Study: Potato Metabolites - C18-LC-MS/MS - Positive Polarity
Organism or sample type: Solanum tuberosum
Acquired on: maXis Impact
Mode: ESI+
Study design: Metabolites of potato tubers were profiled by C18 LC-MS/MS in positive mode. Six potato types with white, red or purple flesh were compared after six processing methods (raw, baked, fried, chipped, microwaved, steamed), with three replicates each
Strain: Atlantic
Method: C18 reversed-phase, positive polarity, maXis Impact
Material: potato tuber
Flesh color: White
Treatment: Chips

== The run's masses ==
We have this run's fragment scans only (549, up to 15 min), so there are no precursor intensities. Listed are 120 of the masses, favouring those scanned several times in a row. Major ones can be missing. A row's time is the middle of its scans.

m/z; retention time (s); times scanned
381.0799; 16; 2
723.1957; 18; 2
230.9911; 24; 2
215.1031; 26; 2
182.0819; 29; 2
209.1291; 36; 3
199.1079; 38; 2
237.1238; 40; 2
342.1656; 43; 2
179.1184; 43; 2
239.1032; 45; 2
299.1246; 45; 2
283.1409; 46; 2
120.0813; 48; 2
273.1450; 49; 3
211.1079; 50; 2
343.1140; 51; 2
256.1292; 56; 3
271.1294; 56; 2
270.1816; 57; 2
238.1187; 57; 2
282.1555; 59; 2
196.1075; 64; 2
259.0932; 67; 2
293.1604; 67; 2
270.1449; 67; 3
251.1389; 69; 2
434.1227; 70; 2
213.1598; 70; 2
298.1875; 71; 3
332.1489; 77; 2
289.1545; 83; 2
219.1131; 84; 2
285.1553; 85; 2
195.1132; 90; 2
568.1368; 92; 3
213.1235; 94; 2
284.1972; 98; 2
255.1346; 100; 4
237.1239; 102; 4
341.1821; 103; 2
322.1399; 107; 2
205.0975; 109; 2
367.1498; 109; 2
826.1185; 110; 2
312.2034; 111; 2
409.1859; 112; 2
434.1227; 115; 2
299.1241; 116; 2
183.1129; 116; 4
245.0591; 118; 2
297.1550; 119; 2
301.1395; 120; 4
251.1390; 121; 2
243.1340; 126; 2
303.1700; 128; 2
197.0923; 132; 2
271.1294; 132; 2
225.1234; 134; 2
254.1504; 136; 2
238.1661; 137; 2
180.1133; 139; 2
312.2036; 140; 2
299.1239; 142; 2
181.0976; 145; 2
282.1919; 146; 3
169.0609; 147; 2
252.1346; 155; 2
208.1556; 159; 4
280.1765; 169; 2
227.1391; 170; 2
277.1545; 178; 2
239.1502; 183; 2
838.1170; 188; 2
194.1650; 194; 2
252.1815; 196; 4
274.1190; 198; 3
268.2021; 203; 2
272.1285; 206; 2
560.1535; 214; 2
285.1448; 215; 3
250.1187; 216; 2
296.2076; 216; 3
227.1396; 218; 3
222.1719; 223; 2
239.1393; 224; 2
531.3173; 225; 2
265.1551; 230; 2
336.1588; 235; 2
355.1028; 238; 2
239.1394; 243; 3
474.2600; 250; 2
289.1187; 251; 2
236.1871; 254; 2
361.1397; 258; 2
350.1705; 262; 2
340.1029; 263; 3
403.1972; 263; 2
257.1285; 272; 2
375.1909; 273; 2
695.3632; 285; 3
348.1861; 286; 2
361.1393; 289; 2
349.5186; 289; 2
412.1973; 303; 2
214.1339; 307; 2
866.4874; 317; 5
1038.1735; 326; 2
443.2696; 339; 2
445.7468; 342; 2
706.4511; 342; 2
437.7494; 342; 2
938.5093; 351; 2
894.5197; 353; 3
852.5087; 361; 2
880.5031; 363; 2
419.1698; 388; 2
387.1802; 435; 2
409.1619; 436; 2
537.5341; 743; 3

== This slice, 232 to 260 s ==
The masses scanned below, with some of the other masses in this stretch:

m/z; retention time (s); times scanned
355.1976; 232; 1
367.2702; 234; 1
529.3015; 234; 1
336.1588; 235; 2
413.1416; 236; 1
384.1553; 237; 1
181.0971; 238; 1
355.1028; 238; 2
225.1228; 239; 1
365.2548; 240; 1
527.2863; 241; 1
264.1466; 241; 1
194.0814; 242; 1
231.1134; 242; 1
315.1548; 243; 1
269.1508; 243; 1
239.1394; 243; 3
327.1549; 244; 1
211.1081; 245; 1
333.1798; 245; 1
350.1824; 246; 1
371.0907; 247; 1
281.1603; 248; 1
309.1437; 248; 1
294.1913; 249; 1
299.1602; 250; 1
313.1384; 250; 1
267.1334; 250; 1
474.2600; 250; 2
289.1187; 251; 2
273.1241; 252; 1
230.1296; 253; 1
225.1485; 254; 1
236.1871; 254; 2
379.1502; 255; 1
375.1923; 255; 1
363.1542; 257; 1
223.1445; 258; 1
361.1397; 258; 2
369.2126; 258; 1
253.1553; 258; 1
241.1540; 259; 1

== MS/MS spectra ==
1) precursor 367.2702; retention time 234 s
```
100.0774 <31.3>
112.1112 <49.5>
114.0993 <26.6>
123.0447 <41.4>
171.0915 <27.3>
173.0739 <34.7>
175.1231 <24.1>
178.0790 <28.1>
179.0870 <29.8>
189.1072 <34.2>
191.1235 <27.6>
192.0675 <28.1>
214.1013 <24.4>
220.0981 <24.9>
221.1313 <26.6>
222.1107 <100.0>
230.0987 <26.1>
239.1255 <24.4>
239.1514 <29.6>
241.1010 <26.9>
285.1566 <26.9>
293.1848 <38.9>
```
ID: Likely formula C19H34N4O3 ([M+H]+, ion C19H35N4O3+).

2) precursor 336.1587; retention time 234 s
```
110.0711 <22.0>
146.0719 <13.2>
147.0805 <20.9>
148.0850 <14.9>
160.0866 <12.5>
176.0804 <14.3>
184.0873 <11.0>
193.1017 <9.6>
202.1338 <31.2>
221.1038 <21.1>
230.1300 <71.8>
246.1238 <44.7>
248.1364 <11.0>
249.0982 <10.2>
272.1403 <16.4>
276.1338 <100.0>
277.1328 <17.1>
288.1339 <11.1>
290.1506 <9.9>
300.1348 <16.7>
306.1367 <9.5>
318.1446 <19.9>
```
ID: Unknown.

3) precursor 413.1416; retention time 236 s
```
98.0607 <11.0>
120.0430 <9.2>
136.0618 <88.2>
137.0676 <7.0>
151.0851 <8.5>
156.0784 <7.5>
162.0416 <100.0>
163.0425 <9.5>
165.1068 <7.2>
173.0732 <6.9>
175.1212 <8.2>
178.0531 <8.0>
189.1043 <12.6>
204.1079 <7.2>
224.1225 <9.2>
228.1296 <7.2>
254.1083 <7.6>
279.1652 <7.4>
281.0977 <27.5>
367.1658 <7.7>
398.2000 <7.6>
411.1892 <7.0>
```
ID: [M+H]+ of C15H20N6O8, probably N6-Threonylcarbamoyladenosine, CC(O)C(NC(=O)Nc1ncnc2c1ncn2C1OC(CO)C(O)C1O)C(=O)O. Confidence 0.75.
Annotated peaks: 254.1083 = C6H16N5O6+; 204.1079 = C6H14N5O3+; 162.0416 = C6H4N5O+; 136.0618 = C5H6N5+ protonated adenine; 98.0607 = C5H8NO+
Candidates for C15H20N6O8 [M+H]+, with the chance of each: N6-Threonylcarbamoyladenosine, CC(O)C(NC(=O)Nc1ncnc2c1ncn2C1OC(CO)C(O)C1O)C(=O)O (0.75); CC(O)C(NC(=O)N(c1ncnc2nc[nH]c12)C1OC(CO)C(O)C1O)C(=O)O (0.05); CC(O)C(NC(=O)Nc1ncnc2nc[nH]c12)C(=O)OC1OC(CO)C(O)C1O (0.03); none of these (0.17)

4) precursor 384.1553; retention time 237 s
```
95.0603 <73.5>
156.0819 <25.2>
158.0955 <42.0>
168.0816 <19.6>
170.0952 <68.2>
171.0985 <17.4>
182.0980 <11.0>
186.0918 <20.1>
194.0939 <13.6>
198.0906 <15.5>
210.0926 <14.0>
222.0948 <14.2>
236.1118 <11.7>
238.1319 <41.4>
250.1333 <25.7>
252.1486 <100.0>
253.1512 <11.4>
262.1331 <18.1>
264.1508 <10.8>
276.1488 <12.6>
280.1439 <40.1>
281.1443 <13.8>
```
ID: Likely calcium adduct ion: CaC16H28N2O6+. Confidence 0.57.

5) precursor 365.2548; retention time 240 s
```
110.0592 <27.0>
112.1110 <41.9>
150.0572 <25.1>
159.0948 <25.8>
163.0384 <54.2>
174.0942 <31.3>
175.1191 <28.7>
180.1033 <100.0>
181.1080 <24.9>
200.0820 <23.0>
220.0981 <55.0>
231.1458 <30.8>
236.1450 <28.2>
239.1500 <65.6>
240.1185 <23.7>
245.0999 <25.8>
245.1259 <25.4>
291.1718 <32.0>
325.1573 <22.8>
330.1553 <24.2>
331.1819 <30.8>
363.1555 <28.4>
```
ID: Ion formula C19H33N4O3+; adduct and structure open. This scan alone may not settle the call.

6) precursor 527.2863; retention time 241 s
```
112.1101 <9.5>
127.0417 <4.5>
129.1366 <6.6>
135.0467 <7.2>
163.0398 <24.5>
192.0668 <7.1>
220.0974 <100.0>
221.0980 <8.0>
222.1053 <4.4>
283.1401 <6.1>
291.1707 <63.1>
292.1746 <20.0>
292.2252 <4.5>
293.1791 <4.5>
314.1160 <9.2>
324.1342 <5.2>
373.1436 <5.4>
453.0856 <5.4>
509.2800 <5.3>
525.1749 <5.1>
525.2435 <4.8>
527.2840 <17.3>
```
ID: Tentatively O=C(C=Cc1ccc(O)c(O)c1)NCCCNCCCCNCCCNC(=O)C=Cc1ccc(O)c(O)c1 (C28H38N4O6, [M+H]+). Confidence 0.59. Class: Cinnamic acids and derivatives.
Annotated peaks: 527.2840 = precursor; 324.1342 = C18H18N3O3+; 291.1707 = C16H23N2O3+; 283.1401 = C12H19N4O4+; 220.0974 = C12H14NO3+; 192.0668 = C10H10NO3+; 163.0398 = C9H7O3+
Candidates for C28H38N4O6 [M+H]+, with the chance of each: O=C(C=Cc1ccc(O)c(O)c1)NCCCNCCCCNCCCNC(=O)C=Cc1ccc(O)c(O)c1 (0.59); NCCCNCCCCN(CCCNC(=O)C=Cc1ccc(O)c(O)c1)C(=O)C=Cc1ccc(O)c(O)c1 (0.04); NCCCN(CCCCN(CCCN)C(=O)C=Cc1ccc(O)c(O)c1)C(=O)C=Cc1ccc(O)c(O)c1 (0.04); none of these (0.33)

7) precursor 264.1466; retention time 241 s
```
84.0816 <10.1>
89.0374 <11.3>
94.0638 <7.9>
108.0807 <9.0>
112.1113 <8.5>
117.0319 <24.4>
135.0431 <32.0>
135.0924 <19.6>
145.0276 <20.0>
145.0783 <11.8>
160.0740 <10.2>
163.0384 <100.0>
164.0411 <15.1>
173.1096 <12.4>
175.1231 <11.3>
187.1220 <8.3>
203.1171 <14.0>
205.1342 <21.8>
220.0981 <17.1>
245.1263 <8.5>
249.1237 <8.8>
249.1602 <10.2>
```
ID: Fragments with one fitting formula: 112.1113 C7H14N+, 108.0807 C7H10N+, 84.0816 C5H10N+.

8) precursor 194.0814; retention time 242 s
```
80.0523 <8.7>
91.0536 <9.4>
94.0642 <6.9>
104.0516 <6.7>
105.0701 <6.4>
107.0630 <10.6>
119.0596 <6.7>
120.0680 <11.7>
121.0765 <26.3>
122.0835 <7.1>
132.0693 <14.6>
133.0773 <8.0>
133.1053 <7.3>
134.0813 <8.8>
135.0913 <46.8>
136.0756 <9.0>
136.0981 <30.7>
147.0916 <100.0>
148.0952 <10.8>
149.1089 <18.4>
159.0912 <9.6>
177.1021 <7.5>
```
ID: Best ion formula, uncertain: C10H12NO3+. Another ion of the same compound would help confirm this. Much of the strong signal is not assigned to this ion.

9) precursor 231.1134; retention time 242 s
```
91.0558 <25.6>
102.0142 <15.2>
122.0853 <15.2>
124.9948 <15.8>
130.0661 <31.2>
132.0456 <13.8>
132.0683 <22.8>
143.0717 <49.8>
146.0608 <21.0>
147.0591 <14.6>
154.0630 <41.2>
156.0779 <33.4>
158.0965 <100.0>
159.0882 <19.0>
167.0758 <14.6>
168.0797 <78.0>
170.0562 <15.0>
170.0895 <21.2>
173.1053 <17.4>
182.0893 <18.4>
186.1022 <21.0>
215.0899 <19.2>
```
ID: Likely formula C13H14N2O2 ([M+H]+, ion C13H15N2O2+). Much of the strong signal is not assigned to this ion.

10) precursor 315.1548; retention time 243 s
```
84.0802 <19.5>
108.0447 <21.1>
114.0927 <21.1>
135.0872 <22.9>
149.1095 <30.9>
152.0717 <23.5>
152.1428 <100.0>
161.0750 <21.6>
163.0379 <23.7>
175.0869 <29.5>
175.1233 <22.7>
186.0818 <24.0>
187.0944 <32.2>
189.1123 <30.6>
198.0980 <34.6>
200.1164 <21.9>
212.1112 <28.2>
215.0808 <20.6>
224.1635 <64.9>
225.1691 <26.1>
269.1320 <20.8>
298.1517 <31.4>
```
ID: Fragments with one fitting formula: 152.1428 C10H18N+, 152.0717 C8H10NO2+, 84.0802 C5H10N+. Possible markers: 84.0802 (lysine or pipecolate immonium).

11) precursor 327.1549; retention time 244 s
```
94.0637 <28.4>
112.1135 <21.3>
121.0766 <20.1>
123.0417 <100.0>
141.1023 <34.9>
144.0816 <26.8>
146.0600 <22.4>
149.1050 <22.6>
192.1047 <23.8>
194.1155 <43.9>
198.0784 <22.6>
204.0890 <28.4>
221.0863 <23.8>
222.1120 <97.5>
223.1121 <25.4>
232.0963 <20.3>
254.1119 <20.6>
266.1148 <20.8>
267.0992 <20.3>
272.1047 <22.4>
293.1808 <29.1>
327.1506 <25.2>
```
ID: Best ion formula, uncertain: C15H23N2O6+. Another ion of the same compound would help confirm this. Confidence 0.75.
Annotated peaks: 267.0992 = C12H15N2O5+ (C3H8O lost); 266.1148 = C14H18O5+•; 232.0963 = C13H14NO3+; 222.1120 = C12H16NO3+; 204.0890 = C11H12N2O2+•; 198.0784 = C12H10N2O+•; 146.0600 = C9H8NO+; 144.0816 = C10H10N+; 141.1023 = C7H13N2O+; 121.0766 = C7H9N2+

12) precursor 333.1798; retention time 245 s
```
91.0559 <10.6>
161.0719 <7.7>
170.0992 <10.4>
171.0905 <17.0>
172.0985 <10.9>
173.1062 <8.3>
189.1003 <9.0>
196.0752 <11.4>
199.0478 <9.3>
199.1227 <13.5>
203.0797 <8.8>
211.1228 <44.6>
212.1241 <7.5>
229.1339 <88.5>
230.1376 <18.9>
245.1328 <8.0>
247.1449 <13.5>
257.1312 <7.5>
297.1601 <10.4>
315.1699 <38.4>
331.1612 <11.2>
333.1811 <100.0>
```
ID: Best ion formula, uncertain: C18H25N2O4+. Confidence 0.58.
Annotated peaks: 333.1811 = precursor; 315.1699 = C18H23N2O3+ (H2O lost); 297.1601 = C18H21N2O2+ (2 H2O lost); 247.1449 = C14H19N2O2+ (C4H6O2 lost); 229.1339 = C14H17N2O+; 211.1228 = C14H15N2+; 199.1227 = C13H15N2+; 173.1062 = C11H13N2+; 172.0985 = C11H12N2+•; 171.0905 = C11H11N2+; 161.0719 = C9H9N2O+

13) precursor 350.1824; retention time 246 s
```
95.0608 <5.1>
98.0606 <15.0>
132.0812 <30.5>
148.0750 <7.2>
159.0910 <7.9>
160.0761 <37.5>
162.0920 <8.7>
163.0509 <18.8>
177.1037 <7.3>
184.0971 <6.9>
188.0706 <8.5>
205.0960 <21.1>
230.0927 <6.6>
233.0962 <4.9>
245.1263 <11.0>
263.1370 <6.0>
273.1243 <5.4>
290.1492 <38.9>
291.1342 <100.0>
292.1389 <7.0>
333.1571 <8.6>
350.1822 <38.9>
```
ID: Likely formula C16H23N5O4 ([M+H]+, ion C16H24N5O4+). Confidence 0.79.
Annotated peaks: 350.1822 = precursor; 333.1571 = C16H21N4O4+ (NH3 lost); 291.1342 = C15H19N2O4+ (CH5N3 lost); 290.1492 = C15H20N3O3+ (CH4N2O lost); 273.1243 = C15H17N2O3+ (CH7N3O lost); 245.1263 = C12H15N5O+•; 230.0927 = C12H12N3O2+; 205.0960 = C11H13N2O2+; 188.0706 = C11H10NO2+; 184.0971 = C9H14NO3+; 163.0509 = C8H7N2O2+; 162.0920 = C10H12NO+; 160.0761 = C10H10NO+; 159.0910 = C10H11N2+; 148.0750 = C9H10NO+; 132.0812 = C9H10N+; 98.0606 = C5H8NO+; 95.0608 = C5H7N2+

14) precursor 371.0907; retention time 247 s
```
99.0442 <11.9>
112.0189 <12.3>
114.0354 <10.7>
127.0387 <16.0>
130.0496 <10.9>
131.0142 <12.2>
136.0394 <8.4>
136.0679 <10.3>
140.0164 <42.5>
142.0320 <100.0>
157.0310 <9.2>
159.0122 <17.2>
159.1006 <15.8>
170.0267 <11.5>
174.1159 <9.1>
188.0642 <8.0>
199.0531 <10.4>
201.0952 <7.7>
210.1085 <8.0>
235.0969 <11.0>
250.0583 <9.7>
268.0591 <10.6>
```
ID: Fragments with one fitting formula: 130.0496 C5H8NO3+.

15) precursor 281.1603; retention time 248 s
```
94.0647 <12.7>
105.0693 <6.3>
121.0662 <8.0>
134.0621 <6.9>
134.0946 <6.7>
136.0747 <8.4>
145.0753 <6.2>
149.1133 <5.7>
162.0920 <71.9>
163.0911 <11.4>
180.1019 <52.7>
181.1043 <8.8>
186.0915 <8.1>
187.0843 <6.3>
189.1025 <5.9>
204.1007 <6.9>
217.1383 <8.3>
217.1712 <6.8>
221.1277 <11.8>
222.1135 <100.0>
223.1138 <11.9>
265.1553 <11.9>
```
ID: Fragments with one fitting formula: 94.0647 C6H8N+. Ranked ion formulas (unconfirmed): C13H21N4O3+ 0.21.

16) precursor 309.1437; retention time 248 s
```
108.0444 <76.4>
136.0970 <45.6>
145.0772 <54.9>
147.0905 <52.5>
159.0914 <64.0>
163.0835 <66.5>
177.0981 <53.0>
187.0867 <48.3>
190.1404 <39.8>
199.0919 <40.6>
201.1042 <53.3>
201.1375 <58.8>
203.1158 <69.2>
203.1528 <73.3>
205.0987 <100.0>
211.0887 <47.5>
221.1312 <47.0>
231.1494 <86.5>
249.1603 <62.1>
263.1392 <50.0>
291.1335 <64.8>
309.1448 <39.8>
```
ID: Likely formula C15H20N2O5 ([M+H]+, ion C15H21N2O5+). Confidence 0.84.
Annotated peaks: 309.1448 = precursor; 291.1335 = C15H19N2O4+ (H2O lost); 263.1392 = C14H19N2O3+ (CH2O2 lost); 231.1494 = C14H19N2O+ (CH2O4 lost); 203.1528 = C13H19N2+; 201.1375 = C13H17N2+; 187.0867 = C11H11N2O+; 159.0914 = C10H11N2+; 136.0970 = C5H14NO3+; 108.0444 = C6H6NO+

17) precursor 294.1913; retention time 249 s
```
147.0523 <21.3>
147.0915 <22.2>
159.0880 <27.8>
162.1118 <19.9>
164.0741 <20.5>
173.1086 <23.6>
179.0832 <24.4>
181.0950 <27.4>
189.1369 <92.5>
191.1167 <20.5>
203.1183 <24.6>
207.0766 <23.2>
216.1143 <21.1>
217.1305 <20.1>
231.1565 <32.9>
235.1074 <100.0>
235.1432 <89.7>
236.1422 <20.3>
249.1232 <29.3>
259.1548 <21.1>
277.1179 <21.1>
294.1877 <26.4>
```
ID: Precursor loses H2O + NH3 to 259.1548.

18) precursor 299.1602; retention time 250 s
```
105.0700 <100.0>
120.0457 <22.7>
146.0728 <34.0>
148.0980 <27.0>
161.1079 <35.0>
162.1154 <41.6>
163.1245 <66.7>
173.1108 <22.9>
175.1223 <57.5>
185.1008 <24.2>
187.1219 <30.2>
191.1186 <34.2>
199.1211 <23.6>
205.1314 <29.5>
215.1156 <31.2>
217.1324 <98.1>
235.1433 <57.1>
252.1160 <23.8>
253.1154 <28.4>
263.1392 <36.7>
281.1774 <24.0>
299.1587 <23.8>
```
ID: Best ion formula, uncertain: C14H23N2O5+. Confidence 0.55.
Annotated peaks: 299.1587 = precursor; 263.1392 = C14H19N2O3+ (2 H2O lost); 235.1433 = C13H19N2O2+ (CH2O2 + H2O lost); 217.1324 = C13H17N2O+; 191.1186 = C11H15N2O+; 187.1219 = C12H15N2+; 175.1223 = C11H15N2+; 162.1154 = C10H14N2+•; 161.1079 = C10H13N2+; 146.0728 = C10H10O+•; 105.0700 = C8H9+

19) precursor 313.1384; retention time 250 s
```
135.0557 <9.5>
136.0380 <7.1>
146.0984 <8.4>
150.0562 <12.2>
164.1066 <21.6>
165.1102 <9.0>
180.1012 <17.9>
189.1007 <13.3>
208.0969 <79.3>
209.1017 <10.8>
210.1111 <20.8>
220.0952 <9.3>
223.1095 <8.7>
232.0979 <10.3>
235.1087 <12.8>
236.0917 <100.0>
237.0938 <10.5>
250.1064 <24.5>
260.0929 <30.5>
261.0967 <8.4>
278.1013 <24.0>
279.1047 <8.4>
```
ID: Likely formula C14H20N2O6 ([M+H]+, ion C14H21N2O6+). Confidence 0.74.
Annotated peaks: 278.1013 = C14H16NO5+ (H2O + NH3 lost); 260.0929 = C14H14NO4+ (2 H2O + NH3 lost); 250.1064 = C13H16NO4+ (CH5NO2 lost); 236.0917 = C12H14NO4+ (C2H7NO2 lost); 235.1087 = C12H15N2O3+ (C2H6O3 lost); 232.0979 = C13H14NO3+; 220.0952 = C12H14NO3+ (C2H7NO3 lost); 210.1111 = C11H16NO3+; 208.0969 = C11H14NO3+; 189.1007 = C11H13N2O+; 180.1012 = C10H14NO2+; 164.1066 = C10H14NO+; 136.0380 = C7H6NO2+; 135.0557 = C7H7N2O+

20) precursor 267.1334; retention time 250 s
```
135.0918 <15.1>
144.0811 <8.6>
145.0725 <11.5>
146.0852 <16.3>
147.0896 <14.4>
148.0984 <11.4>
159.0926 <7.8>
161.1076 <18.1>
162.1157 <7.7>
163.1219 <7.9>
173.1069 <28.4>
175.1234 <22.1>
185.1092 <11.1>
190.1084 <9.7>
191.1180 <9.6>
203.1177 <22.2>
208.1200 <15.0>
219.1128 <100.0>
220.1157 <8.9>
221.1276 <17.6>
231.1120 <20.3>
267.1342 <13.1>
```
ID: Likely formula C13H18N2O4 ([M+H]+, ion C13H19N2O4+). Confidence 0.81. Class: Diazines.
Annotated peaks: 267.1342 = precursor; 231.1120 = C13H15N2O2+ (2 H2O lost); 221.1276 = C12H17N2O2+ (CH2O2 lost); 219.1128 = C12H15N2O2+ (CH4O2 lost); 208.1200 = C11H16N2O2+•; 203.1177 = C12H15N2O+ (CH2O2 + H2O lost); 191.1180 = C11H15N2O+ (C2H4O3 lost); 190.1084 = C8H16NO4+ (C5H3N lost); 175.1234 = C11H15N2+ (C2H4O4 lost); 173.1069 = C11H13N2+ (C2H6O4 lost); 163.1219 = C10H15N2+; 161.1076 = C10H13N2+; 159.0926 = C10H11N2+; 148.0984 = C9H12N2+•; 144.0811 = C10H10N+; 135.0918 = C8H11N2+

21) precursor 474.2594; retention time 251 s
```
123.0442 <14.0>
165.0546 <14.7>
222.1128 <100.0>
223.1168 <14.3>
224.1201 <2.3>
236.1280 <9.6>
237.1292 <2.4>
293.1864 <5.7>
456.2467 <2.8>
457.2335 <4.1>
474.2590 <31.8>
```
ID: [M+H]+ of C25H35N3O6, probably Di-dihydrocaffeoyl spermidine, O=C(CCc1ccc(O)c(O)c1)NCCCCNCCCNC(=O)CCc1ccc(O)c(O)c1. Confidence 0.80. Class: Phenols.
Annotated peaks: 474.2590 = precursor; 457.2335 = C25H33N2O6+ (NH3 lost); 293.1864 = C16H25N2O3+; 236.1280 = C13H18NO3+ (piece *CCCCNC(=O)CCc1ccc(O)c(O)c1); 222.1128 = C12H16NO3+ (piece *CCCNC(=O)CCc1ccc(O)c(O)c1); 165.0546 = C9H9O3+ (piece *C(=O)CCc1ccc(O)c(O)c1); 123.0442 = C7H7O2+ (piece *Cc1ccc(O)c(O)c1)
Candidates for C25H35N3O6 [M+H]+, with the chance of each: Di-dihydrocaffeoyl spermidine, O=C(CCc1ccc(O)c(O)c1)NCCCCNCCCNC(=O)CCc1ccc(O)c(O)c1 (0.80); NCCCCN(CCCNC(=O)CCc1ccc(O)c(O)c1)C(=O)CCc1ccc(O)c(O)c1 (0.06); NCCCNCCCCN(C(=O)CCc1ccc(O)c(O)c1)C(=O)CCc1ccc(O)c(O)c1 (0.03); NCCCN(CCCCNC(=O)CCc1ccc(O)c(O)c1)C(=O)CCc1ccc(O)c(O)c1 (0.03); none of these (0.08)

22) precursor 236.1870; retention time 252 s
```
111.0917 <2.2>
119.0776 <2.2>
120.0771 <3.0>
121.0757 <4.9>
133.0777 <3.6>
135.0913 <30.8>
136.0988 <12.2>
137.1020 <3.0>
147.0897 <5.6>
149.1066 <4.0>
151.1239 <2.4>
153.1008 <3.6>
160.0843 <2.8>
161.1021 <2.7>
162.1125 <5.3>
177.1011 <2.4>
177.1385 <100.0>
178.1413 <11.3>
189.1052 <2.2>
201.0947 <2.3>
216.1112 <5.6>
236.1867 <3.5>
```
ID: Likely formula C12H21N5 ([M+H]+, ion C12H22N5+). Confidence 0.94.
Annotated peaks: 236.1867 = precursor; 177.1385 = C11H17N2+ (CH5N3 lost); 136.0988 = C8H12N2+•; 135.0913 = C8H11N2+; 121.0757 = C7H9N2+

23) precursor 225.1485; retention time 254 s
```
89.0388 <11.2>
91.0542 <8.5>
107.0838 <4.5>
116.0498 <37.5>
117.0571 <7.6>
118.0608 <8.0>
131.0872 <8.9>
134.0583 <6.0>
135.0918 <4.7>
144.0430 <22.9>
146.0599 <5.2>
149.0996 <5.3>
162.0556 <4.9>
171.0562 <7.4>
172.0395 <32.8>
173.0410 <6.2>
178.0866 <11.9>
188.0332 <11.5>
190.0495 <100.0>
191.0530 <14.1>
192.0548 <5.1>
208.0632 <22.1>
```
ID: Best ion formula, uncertain: C13H21O3+. The call may need more than this one scan. Much of the strong signal is not assigned to this ion.

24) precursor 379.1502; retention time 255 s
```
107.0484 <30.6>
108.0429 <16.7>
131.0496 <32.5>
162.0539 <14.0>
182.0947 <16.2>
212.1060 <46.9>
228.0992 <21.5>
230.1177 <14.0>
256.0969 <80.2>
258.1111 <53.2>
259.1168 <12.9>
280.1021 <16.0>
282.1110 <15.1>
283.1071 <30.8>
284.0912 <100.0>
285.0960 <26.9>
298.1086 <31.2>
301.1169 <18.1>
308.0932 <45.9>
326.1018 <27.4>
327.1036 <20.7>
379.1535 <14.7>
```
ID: Ranked ion formulas (unconfirmed): C18H23N2O7+ 0.46.

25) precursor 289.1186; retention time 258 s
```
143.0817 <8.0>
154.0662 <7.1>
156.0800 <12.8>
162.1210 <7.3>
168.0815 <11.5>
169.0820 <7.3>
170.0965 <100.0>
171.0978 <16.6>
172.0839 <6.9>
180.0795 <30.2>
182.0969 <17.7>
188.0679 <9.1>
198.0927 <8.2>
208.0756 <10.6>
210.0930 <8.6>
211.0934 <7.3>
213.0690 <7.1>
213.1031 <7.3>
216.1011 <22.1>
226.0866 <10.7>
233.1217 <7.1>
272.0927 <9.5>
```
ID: Ion formula C15H17N2O4+; adduct and structure open. Confidence 1.00.
Annotated peaks: 272.0927 = C15H14NO4+ (NH3 lost); 226.0866 = C14H12NO2+ (CH5NO2 lost); 216.1011 = C13H14NO2+ (C2H3NO2 lost); 213.1031 = C13H13N2O+ (C2H4O3 lost); 208.0756 = C14H10NO+; 198.0927 = C13H12NO+ (C2H5NO3 lost); 182.0969 = C13H12N+; 180.0795 = C13H10N+; 170.0965 = C12H12N+; 168.0815 = C12H10N+; 156.0800 = C11H10N+; 154.0662 = C11H8N+; 143.0817 = C6H11N2O2+

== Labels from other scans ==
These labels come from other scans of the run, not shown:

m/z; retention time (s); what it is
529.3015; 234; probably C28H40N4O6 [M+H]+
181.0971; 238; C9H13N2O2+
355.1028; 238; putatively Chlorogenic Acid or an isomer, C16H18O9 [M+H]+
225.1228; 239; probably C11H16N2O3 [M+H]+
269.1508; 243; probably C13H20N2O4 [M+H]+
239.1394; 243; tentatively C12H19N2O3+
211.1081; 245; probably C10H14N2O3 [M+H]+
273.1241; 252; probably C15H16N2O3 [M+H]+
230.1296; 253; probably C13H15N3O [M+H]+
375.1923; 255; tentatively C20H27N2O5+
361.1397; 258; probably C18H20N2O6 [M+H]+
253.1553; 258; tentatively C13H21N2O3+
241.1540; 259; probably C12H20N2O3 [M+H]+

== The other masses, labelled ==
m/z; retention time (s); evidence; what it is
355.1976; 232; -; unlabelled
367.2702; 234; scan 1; probably C19H34N4O3 [M+H]+
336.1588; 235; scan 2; unlabelled
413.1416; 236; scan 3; likely N6-Threonylcarbamoyladenosine, C15H20N6O8 [M+H]+
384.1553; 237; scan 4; probably a calcium adduct ion
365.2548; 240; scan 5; probably C19H33N4O3+
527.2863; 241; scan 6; tentatively O=C(C=Cc1ccc(O)c(O)c1)NCCCNCCCCNCCCNC(=O)C=Cc1ccc(O)c(O)c1, C28H38N4O6 [M+H]+
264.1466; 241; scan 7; unlabelled
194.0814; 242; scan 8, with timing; probably [M+H-NH3]+ of the molecule that gives 211.1081 (C10H14N2O3)
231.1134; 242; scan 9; probably C13H14N2O2 [M+H]+ (the spectrum may be mixed)
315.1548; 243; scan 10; unlabelled
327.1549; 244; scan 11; tentatively C15H23N2O6+
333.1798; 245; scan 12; tentatively C18H25N2O4+
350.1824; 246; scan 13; probably C16H23N5O4 [M+H]+
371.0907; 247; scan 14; unlabelled
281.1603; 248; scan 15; unlabelled
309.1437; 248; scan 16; probably C15H20N2O5 [M+H]+
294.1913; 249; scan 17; unlabelled
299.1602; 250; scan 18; tentatively C14H23N2O5+
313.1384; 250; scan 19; probably C14H20N2O6 [M+H]+
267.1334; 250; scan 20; probably C13H18N2O4 [M+H]+
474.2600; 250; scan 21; likely Di-dihydrocaffeoyl spermidine, C25H35N3O6 [M+H]+
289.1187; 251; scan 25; C15H17N2O4+
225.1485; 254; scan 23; tentatively C13H21O3+ (the spectrum may be mixed)
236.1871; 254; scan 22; probably C12H21N5 [M+H]+
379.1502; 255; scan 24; unlabelled
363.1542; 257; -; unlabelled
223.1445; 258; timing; probably [M+H-H2O]+ of the molecule that gives 241.1540 (C12H20N2O3)
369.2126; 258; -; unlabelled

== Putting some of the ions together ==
- At 245 s, 2 masses probably come from one molecule, C10H14N2O3: 211.1081 [M+H]+ and 194.0814 [M+H-NH3]+.
- At 259 s, 2 masses probably come from one molecule, C12H20N2O3: 241.1540 [M+H]+ and 223.1445 [M+H-H2O]+.